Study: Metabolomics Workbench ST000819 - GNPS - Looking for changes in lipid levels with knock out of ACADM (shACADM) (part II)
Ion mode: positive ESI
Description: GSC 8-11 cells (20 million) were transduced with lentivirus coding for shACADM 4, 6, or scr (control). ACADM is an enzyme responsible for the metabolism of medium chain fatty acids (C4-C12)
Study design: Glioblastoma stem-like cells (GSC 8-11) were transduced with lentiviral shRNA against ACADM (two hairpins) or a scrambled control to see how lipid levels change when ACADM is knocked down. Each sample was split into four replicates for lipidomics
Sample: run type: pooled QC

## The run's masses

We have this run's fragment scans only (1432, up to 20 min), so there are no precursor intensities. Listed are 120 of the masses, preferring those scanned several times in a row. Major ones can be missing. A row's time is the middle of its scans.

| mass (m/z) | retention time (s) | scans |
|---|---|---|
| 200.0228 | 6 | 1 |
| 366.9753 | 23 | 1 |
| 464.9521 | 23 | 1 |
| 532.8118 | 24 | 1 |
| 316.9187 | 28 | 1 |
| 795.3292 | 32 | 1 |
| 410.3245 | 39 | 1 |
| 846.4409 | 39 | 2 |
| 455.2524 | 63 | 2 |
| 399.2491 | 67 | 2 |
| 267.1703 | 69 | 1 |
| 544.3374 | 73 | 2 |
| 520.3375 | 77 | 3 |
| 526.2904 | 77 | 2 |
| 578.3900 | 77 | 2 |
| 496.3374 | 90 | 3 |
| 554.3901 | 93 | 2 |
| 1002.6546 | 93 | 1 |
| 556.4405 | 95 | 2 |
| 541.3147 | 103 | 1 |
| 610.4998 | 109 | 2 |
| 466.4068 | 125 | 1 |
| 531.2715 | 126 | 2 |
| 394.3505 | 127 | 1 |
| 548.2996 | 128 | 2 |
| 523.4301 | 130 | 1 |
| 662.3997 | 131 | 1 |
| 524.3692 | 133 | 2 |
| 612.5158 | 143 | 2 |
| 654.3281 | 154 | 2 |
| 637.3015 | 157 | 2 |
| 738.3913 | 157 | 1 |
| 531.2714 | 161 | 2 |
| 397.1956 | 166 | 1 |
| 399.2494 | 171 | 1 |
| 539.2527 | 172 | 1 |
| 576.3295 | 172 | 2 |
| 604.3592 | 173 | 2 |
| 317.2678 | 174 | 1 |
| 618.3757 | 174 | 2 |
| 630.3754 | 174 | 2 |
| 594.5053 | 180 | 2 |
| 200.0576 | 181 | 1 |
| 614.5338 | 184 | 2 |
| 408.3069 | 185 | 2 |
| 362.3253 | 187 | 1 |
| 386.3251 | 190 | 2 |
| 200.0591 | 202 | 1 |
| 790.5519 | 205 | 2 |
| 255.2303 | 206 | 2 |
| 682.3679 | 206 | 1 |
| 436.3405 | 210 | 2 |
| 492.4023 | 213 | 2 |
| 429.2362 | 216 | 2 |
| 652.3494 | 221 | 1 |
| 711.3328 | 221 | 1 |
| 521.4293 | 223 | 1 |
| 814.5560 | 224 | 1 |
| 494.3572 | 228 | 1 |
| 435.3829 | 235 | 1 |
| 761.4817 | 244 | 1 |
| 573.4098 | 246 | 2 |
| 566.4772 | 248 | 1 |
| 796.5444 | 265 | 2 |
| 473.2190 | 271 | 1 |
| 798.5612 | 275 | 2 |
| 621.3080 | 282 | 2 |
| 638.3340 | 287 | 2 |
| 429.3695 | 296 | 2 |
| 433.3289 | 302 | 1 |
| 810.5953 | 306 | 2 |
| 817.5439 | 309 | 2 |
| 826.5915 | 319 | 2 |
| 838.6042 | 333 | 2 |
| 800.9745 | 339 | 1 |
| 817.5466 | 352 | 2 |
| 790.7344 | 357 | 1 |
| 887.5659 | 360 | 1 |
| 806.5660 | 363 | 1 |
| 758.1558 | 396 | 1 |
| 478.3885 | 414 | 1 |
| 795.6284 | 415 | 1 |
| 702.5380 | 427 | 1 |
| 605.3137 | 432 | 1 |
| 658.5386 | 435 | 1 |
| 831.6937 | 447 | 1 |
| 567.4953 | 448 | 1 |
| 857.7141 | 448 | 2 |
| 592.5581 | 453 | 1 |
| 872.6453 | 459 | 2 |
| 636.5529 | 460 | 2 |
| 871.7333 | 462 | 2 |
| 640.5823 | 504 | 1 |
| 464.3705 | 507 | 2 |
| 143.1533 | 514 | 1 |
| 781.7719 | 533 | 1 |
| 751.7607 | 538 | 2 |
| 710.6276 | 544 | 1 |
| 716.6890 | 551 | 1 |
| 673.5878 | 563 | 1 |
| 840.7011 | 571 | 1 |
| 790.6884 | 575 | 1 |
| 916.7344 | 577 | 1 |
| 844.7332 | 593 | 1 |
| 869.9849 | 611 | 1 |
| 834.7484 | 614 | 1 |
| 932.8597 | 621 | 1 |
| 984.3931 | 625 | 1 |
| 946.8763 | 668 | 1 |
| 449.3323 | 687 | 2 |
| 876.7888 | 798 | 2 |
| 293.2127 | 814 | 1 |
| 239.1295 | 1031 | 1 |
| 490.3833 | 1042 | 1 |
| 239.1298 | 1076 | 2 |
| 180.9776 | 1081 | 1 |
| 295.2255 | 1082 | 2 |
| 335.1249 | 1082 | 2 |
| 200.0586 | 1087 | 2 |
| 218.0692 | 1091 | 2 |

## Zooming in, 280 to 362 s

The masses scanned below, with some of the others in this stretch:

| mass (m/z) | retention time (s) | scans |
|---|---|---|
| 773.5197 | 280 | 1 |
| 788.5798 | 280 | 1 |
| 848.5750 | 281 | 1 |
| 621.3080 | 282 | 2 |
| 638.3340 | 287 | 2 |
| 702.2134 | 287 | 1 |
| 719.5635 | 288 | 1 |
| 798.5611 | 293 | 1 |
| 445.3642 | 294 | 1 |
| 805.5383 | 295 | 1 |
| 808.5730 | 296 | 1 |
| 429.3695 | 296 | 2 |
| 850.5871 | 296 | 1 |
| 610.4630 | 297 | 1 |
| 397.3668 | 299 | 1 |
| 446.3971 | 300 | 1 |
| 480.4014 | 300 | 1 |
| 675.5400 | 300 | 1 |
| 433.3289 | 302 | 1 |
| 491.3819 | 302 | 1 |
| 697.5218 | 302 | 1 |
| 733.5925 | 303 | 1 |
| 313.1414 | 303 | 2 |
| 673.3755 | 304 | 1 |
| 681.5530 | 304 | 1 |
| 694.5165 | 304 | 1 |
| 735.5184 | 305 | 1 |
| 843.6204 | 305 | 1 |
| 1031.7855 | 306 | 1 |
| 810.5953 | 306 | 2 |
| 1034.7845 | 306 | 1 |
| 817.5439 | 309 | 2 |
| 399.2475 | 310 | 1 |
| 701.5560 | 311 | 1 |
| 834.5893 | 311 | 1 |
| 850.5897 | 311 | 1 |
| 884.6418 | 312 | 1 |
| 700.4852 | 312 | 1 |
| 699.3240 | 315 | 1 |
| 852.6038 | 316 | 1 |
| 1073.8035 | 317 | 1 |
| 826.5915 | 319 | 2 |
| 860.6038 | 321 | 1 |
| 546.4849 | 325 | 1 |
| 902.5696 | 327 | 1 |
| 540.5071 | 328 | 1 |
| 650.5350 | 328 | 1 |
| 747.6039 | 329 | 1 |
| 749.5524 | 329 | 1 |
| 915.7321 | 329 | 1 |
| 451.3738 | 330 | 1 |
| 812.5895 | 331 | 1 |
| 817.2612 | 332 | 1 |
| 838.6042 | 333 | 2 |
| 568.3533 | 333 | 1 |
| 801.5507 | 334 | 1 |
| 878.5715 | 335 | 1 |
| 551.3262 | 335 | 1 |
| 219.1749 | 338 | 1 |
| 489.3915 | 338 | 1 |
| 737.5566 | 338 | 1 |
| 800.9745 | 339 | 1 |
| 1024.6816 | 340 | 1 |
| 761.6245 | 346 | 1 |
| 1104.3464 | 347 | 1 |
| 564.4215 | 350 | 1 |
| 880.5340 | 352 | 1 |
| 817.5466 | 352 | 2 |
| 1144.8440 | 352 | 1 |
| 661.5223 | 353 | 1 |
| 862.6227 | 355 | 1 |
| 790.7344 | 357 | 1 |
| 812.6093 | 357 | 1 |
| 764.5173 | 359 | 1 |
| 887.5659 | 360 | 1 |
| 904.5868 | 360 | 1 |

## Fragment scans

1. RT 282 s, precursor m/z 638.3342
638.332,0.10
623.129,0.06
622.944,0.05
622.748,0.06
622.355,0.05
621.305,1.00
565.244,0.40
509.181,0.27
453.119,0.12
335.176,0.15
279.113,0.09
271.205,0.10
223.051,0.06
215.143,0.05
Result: Best ion formula, uncertain: C33H54NO7P2+.
Peaks: 638.332 precursor; 621.305 C33H51O7P2+; 565.244 C29H43O7P2+; 509.181 C25H35O7P2+; 453.119 C21H27O7P2+; 271.205 C19H27O+; 215.143 C15H19O+
Candidates for C33H50O7P2 [M+NH4]+, with the chance of each: CC(C)(C)c1ccc(OP2OCC3(CO2)COP(=O)(Oc2ccc(C(C)(C)C)cc2C(C)(C)C)OC3)c(C(C)(C)C)c1 39%; something else 61%

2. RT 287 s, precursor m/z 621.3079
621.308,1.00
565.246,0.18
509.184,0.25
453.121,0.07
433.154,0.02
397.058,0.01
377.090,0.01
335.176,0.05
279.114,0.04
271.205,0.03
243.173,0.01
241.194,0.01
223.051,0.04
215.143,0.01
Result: Likely formula C33H50O7P2 ([M+H]+, ion C33H51O7P2+).
Peaks: 621.308 precursor; 565.246 C29H43O7P2+; 509.184 C25H35O7P2+; 453.121 C21H27O7P2+; 433.154 C19H31O7P2+; 397.058 C17H19O7P2+; 271.205 C19H27O+; 223.051 C11H12O3P+; 215.143 C15H19O+

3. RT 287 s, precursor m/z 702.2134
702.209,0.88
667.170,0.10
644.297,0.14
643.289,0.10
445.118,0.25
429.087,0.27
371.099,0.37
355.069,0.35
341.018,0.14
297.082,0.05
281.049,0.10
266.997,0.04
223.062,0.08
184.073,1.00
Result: Likely siloxane background ion.

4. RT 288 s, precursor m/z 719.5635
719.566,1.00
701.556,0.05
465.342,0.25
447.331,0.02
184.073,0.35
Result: Likely formula C39H79N2O7P ([M+H]+, ion C39H80N2O7P+).
Peaks: 719.566 precursor; 701.556 C39H78N2O6P+; 465.342 C23H50N2O5P+; 184.073 C5H15NO4P+

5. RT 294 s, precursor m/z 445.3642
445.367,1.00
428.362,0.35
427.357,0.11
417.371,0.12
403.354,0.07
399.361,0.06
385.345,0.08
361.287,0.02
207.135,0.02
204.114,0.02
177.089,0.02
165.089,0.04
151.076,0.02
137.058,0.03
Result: Ion formula C29H49O3+; adduct and structure open.
Peaks: 445.367 precursor; 428.362 C29H48O2+•; 427.357 C29H47O2+; 417.371 C28H49O2+; 403.354 C27H47O2+; 399.361 C28H47O+; 385.345 C27H45O+; 361.287 C27H37+; 151.076 C9H11O2+; 137.058 C8H9O2+

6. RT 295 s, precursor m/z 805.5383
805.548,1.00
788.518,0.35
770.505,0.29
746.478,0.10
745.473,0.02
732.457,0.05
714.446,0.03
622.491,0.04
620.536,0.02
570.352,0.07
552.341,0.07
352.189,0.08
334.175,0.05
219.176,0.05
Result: Precursor loses NH3 to 788.518, H2O + NH3 to 770.505.

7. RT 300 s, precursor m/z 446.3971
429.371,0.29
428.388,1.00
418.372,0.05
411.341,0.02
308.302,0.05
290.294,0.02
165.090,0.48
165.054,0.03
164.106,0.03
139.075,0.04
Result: Best ion formula, uncertain: C29H52NO2+. This ion alone may not settle the call.
Peaks: 429.371 C29H49O2+; 428.388 C29H50NO+; 165.090 C10H13O2+; 139.075 C8H11O2+

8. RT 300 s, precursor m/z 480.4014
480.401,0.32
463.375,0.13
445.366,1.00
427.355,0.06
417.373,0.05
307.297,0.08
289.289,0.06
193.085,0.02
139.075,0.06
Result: Best ion formula, uncertain: C29H54NO4+.
Peaks: 480.401 precursor; 463.375 C29H51O4+; 445.366 C29H49O3+; 427.355 C29H47O2+; 417.373 C28H49O2+; 307.297 C21H39O+; 289.289 C21H37+; 139.075 C8H11O2+

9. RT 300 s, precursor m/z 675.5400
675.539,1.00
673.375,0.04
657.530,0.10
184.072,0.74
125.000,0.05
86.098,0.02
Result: [M+H]+ of SM 32:1;O2, C37H75N2O6P (rule-based lipid annotation).
Peaks: 675.539 precursor; 657.530 C37H74N2O5P+; 184.072 C5H15NO4P+; 125.000 C2H6O4P+

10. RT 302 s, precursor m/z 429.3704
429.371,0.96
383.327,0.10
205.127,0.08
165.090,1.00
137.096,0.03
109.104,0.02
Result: Ion formula C29H49O2+; adduct and structure open. A better scan would help confirm this.
Peaks: 429.371 precursor; 165.090 C10H13O2+

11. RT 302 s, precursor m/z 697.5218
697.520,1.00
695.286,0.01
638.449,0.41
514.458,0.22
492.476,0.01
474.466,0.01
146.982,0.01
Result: Appears at about the same time as scan 9, and together they fit one molecule, C37H75N2O6P, as [M+H]+ there and [M+Na]+ here. Lipid SM 32:1;O2 (C37H75N2O6P, [M+Na]+); chains and positions are not fixed.
Peaks: 697.520 precursor; 638.449 C34H66NNaO6P+

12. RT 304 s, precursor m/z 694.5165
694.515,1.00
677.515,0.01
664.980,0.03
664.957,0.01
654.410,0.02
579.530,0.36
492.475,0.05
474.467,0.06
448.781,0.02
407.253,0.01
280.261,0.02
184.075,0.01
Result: Formula candidates: C40H73NO6P+, score 0.19.

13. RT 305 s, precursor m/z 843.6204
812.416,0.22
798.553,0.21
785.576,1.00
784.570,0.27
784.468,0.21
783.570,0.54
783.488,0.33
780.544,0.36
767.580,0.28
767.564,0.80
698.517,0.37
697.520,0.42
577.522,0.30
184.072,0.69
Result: Best ion formula, uncertain: C46H88N2O9P+.

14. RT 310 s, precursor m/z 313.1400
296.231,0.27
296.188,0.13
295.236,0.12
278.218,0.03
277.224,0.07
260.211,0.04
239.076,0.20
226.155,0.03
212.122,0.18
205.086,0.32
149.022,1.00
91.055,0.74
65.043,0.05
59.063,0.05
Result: Formula candidates: C19H21O4+, score 0.20. Fragments with one fitting formula: 91.055 C7H7+.

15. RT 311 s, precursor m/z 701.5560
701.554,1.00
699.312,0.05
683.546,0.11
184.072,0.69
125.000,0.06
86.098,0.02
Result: SM 34:2;O2, C39H77N2O6P, [M+H]+; sphingomyelin by its class-specific fragments.
Peaks: 701.554 precursor; 683.546 C39H76N2O5P+; 184.072 C5H15NO4P+; 125.000 C2H6O4P+

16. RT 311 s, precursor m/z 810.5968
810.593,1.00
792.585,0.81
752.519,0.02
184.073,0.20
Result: Likely formula C46H84NO8P ([M+H]+, ion C46H85NO8P+). Class: Glycerophospholipids.
Peaks: 810.593 precursor; 792.585 C46H83NO7P+; 184.073 C5H15NO4P+

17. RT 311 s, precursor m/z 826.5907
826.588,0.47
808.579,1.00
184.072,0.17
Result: Likely formula C46H84NO9P ([M+H]+, ion C46H85NO9P+).
Peaks: 826.588 precursor; 808.579 C46H83NO8P+; 184.072 C5H15NO4P+

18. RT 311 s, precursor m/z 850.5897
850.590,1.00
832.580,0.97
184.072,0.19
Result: Tentatively the lipid PC 40:6;O (C48H84NO9P, [M+H]+).
Peaks: 850.590 precursor; 832.580 C48H83NO8P+; 184.072 C5H15NO4P+

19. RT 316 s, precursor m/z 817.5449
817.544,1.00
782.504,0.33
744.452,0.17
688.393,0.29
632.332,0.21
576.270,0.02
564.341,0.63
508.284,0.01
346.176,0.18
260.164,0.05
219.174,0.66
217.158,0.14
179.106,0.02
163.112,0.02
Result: Likely formula C48H69N3O7 ([M+NH4]+, ion C48H73N4O7+). Class: Benzene and substituted derivatives.
Peaks: 817.544 precursor; 782.504 C48H68N3O6+; 744.452 C44H62N3O7+; 688.393 C40H54N3O7+; 632.332 C36H46N3O7+; 564.341 C33H46N3O5+; 346.176 C18H24N3O4+; 260.164 C16H22NO2+; 219.174 C15H23O+; 217.158 C15H21O+
Candidates for C48H69N3O7 [M+NH4]+, with the chance of each: CC(C)(C)c1cc(Cn2c(=O)n(Cc3cc(C(C)(C)C)c(O)c(C(C)(C)C)c3)c(=O)n(C(O)c3cc(C(C)(C)C)c(O)c(C(C)(C)C)c3)c2=O)cc(C(C)(C)C)c1O (in silico) 12%; CC(C)(C)c1cc(Cn2c(=O)n(Cc3cc(C(C)(C)C)c(O)c(C(C)(C)C)c3)c(=O)n(Cc3cc(C(C)(C)C)c(O)c(C(C)(C)CO)c3)c2=O)cc(C(C)(C)C)c1O (in silico) 4%; something else 84%

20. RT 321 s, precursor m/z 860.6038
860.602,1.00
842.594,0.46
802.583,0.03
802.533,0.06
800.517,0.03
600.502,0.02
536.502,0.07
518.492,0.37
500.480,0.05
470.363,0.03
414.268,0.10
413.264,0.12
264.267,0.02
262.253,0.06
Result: Likely formula C46H85NO13 ([M+H]+, ion C46H86NO13+). Class: Sphingolipids.
Peaks: 860.602 precursor; 842.594 C46H84NO12+; 802.533 C42H76NO13+; 536.502 C34H66NO3+; 518.492 C34H64NO2+; 500.480 C34H62NO+; 470.363 C30H48NO3+; 414.268 C18H40NO9+; 264.267 C18H34N+; 262.253 C18H32N+

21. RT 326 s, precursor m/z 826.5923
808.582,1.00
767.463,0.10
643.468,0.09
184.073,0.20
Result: Tentatively the lipid PC 38:4;O (C46H84NO9P, [M+H]+). A better scan would help confirm this.
Peaks: 808.582 C46H83NO8P+; 643.468 C36H68O7P+; 184.073 C5H15NO4P+

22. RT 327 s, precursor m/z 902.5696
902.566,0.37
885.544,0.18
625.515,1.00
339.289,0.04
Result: Likely formula C47H81O13P ([M+NH4]+, ion C47H85NO13P+). Class: Glycerophospholipids.
Peaks: 902.566 precursor; 885.544 C47H82O13P+

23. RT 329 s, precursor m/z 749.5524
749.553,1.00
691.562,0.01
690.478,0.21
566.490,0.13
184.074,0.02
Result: Likely formula C41H79N2O6P ([M+Na]+, ion C41H79N2NaO6P+).
Peaks: 749.553 precursor; 690.478 C38H70NNaO6P+

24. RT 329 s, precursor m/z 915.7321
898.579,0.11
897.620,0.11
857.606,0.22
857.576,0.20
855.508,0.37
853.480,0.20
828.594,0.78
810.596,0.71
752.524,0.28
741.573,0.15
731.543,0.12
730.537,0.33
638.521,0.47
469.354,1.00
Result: Best ion formula, uncertain: C58H100NaO6+. This ion alone may not settle the call.

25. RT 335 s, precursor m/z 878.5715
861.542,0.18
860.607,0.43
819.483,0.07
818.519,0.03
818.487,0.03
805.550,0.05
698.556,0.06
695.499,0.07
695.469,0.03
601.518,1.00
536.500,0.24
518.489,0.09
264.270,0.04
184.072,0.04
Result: Ion formula C45H85NO13P+; adduct and structure open. Class: Glycerophospholipids.
Peaks: 861.542 C45H82O13P+; 698.556 C40H76NO8+; 695.499 C40H72O7P+; 601.518 C39H69O4+; 536.500 C34H66NO3+; 518.489 C34H64NO2+; 264.270 C18H34N+; 184.072 C5H15NO4P+

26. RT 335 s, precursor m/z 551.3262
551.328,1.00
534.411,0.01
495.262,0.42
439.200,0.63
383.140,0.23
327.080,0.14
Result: Tentatively bis(2,4-ditert-butylphenyl) phenyl phosphate, CC(C)(C)c1ccc(OP(=O)(Oc2ccccc2)Oc2ccc(C(C)(C)C)cc2C(C)(C)C)c(C(C)(C)C)c1 (C34H47O4P, [M+H]+). Class: Organic phosphoric acids and derivatives.
Peaks: 551.328 precursor; 439.200 C26H32O4P+; 383.140 C22H24O4P+; 327.080 C18H16O4P+
Candidates for C34H47O4P [M+H]+, with the chance of each: bis(2,4-ditert-butylphenyl) phenyl phosphate, CC(C)(C)c1ccc(OP(=O)(Oc2ccccc2)Oc2ccc(C(C)(C)C)cc2C(C)(C)C)c(C(C)(C)C)c1 55%; something else 45%

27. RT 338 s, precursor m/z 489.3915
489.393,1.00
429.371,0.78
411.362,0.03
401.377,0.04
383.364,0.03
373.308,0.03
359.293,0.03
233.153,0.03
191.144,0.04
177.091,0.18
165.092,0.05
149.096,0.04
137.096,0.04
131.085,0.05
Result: Ion formula C31H53O4+; adduct and structure open.
Peaks: 489.393 precursor; 429.371 C29H49O2+; 401.377 C28H49O+; 373.308 C25H41O2+; 233.153 C15H21O2+; 191.144 C13H19O+; 177.091 C11H13O2+; 165.092 C10H13O2+; 149.096 C10H13O+; 137.096 C9H13O+; 131.085 C10H11+

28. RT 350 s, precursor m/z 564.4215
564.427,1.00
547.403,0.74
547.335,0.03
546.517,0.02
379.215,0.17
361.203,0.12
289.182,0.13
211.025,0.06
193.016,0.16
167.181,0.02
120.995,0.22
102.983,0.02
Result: Tentatively Propanoic acid, 3,3'-sulfonylbis-, didodecyl ester, CCCCCCCCCCCCOC(=O)CCS(=O)(=O)CCC(=O)OCCCCCCCCCCCC or a related isomer (C30H58O6S, [M+NH4]+).
Peaks: 564.427 precursor; 547.403 C30H59O6S+; 379.215 C18H35O6S+; 289.182 C15H29O3S+; 193.016 C6H9O5S+; 120.995 C3H5O3S+

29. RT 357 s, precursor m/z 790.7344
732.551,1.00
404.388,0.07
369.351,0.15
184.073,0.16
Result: Best ion formula, uncertain: C54H96NO2+. Some main peaks are unassigned, so the spectrum may be mixed.

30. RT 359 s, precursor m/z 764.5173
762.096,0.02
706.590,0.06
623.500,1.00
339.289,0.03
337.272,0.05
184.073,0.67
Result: Ion formula C43H75NO8P+; adduct and structure open.

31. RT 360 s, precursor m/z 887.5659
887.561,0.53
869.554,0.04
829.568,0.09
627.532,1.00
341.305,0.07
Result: Likely formula C47H83O13P ([M+H]+, ion C47H84O13P+). Class: Glycerophospholipids.
Peaks: 887.561 precursor; 627.532 C41H71O4+; 341.305 C21H41O3+

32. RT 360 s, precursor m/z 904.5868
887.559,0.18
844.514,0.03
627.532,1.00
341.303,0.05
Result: Comes out with scan 31, and together they fit one molecule, C47H83O13P, as [M+H]+ there and [M+NH4]+ here. Fragments are those of a phosphatidylinositol. Mass fits PI 38:4, C47H83O13P, as [M+NH4]+.
Peaks: 887.559 C47H84O13P+; 627.532 C41H71O4+; 341.303 C21H41O3+

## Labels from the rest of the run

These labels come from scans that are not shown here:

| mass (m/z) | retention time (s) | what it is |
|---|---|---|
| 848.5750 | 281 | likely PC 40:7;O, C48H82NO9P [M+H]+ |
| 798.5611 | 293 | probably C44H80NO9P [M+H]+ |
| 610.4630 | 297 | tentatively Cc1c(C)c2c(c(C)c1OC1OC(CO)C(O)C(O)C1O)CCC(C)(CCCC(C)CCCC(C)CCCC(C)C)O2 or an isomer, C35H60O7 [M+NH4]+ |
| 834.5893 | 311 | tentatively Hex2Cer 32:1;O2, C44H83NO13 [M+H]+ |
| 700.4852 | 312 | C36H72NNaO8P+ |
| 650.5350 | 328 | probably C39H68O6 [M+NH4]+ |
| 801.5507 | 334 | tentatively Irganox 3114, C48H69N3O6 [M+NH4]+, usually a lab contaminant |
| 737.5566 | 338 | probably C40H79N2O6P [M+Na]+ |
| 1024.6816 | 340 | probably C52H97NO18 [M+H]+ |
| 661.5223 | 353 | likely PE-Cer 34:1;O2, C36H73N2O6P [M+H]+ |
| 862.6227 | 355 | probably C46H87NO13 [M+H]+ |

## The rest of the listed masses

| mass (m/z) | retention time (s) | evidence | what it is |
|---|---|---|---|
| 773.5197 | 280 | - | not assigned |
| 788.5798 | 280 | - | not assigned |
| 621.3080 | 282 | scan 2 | probably C33H50O7P2 [M+H]+ |
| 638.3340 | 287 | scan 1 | tentatively C33H54NO7P2+ |
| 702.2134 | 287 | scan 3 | probably a siloxane background ion |
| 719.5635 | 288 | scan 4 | probably C39H79N2O7P [M+H]+ |
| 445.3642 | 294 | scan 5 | C29H49O3+ |
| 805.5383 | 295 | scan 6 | not assigned |
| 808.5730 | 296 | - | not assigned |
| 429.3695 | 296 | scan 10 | probably C29H49O2+ |
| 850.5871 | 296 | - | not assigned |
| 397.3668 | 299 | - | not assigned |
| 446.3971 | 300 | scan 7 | tentatively C29H52NO2+ |
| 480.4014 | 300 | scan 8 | tentatively C29H54NO4+ |
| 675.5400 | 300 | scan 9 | SM 32:1;O2, C37H75N2O6P [M+H]+ |
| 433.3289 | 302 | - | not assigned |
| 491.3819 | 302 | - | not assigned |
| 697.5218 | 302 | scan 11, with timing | probably [M+Na]+ of the molecule that gives 675.5400 (SM 32:1;O2) |
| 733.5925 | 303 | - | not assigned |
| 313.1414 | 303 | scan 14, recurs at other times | not assigned (perhaps background, or a peak's tail) |
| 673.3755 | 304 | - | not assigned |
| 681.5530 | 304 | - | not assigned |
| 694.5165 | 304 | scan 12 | not assigned |
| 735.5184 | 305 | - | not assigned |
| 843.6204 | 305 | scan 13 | tentatively C46H88N2O9P+ |
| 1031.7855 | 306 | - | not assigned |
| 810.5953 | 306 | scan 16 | probably C46H84NO8P [M+H]+ |
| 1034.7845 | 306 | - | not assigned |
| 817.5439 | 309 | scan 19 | probably C48H69N3O7 [M+NH4]+ |
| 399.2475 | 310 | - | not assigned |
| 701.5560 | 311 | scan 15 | SM 34:2;O2, C39H77N2O6P [M+H]+ |
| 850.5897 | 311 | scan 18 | tentatively PC 40:6;O, C48H84NO9P [M+H]+ |
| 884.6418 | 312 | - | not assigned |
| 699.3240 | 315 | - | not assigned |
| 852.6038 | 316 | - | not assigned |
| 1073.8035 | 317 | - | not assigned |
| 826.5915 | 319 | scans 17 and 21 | tentatively PC 38:4;O, C46H84NO9P [M+H]+ |
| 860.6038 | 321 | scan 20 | probably C46H85NO13 [M+H]+ |
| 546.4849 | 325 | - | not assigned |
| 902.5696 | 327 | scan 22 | probably C47H81O13P [M+NH4]+ |
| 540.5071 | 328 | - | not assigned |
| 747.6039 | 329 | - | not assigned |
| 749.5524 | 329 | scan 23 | probably C41H79N2O6P [M+Na]+ |
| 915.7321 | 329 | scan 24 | tentatively C58H100NaO6+ |
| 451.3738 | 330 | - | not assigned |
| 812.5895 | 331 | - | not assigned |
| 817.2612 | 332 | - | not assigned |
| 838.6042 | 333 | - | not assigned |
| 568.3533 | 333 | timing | probably [M+NH4]+ of the molecule that gives 551.3262 (tentatively bis(2,4-ditert-butylphenyl) phenyl phosphate), usually a lab contaminant |
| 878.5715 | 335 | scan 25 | C45H85NO13P+ |
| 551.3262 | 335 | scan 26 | tentatively bis(2,4-ditert-butylphenyl) phenyl phosphate, C34H47O4P [M+H]+, usually a lab contaminant |
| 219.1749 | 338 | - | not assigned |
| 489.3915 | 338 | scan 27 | C31H53O4+ |
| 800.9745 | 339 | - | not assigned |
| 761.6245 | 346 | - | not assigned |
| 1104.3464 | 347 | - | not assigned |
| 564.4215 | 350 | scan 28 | tentatively Propanoic acid, 3,3'-sulfonylbis-, didodecyl ester or an isomer, C30H58O6S [M+NH4]+, usually a lab contaminant |
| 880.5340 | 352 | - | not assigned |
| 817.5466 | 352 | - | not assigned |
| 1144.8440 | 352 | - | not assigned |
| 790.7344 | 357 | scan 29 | tentatively C54H96NO2+ (the spectrum may be mixed) |
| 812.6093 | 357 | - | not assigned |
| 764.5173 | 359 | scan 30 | probably C43H75NO8P+ |
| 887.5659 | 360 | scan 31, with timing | probably [M+H]+ of the molecule that gives 904.5868 (PI 38:4) |
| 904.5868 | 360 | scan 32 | PI 38:4, C47H83O13P [M+NH4]+ |

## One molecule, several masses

- At 300 s, 2 masses probably come from one molecule, SM 32:1;O2 (C37H75N2O6P): 675.5400 [M+H]+ and 697.5218 [M+Na]+.
- At 335 s, 2 masses probably come from one molecule, tentatively bis(2,4-ditert-butylphenyl) phenyl phosphate (C34H47O4P), usually a lab contaminant: 551.3262 [M+H]+ and 568.3533 [M+NH4]+.
- At 360 s, 2 masses probably come from one molecule, PI 38:4 (C47H83O13P): 904.5868 [M+NH4]+ and 887.5659 [M+H]+.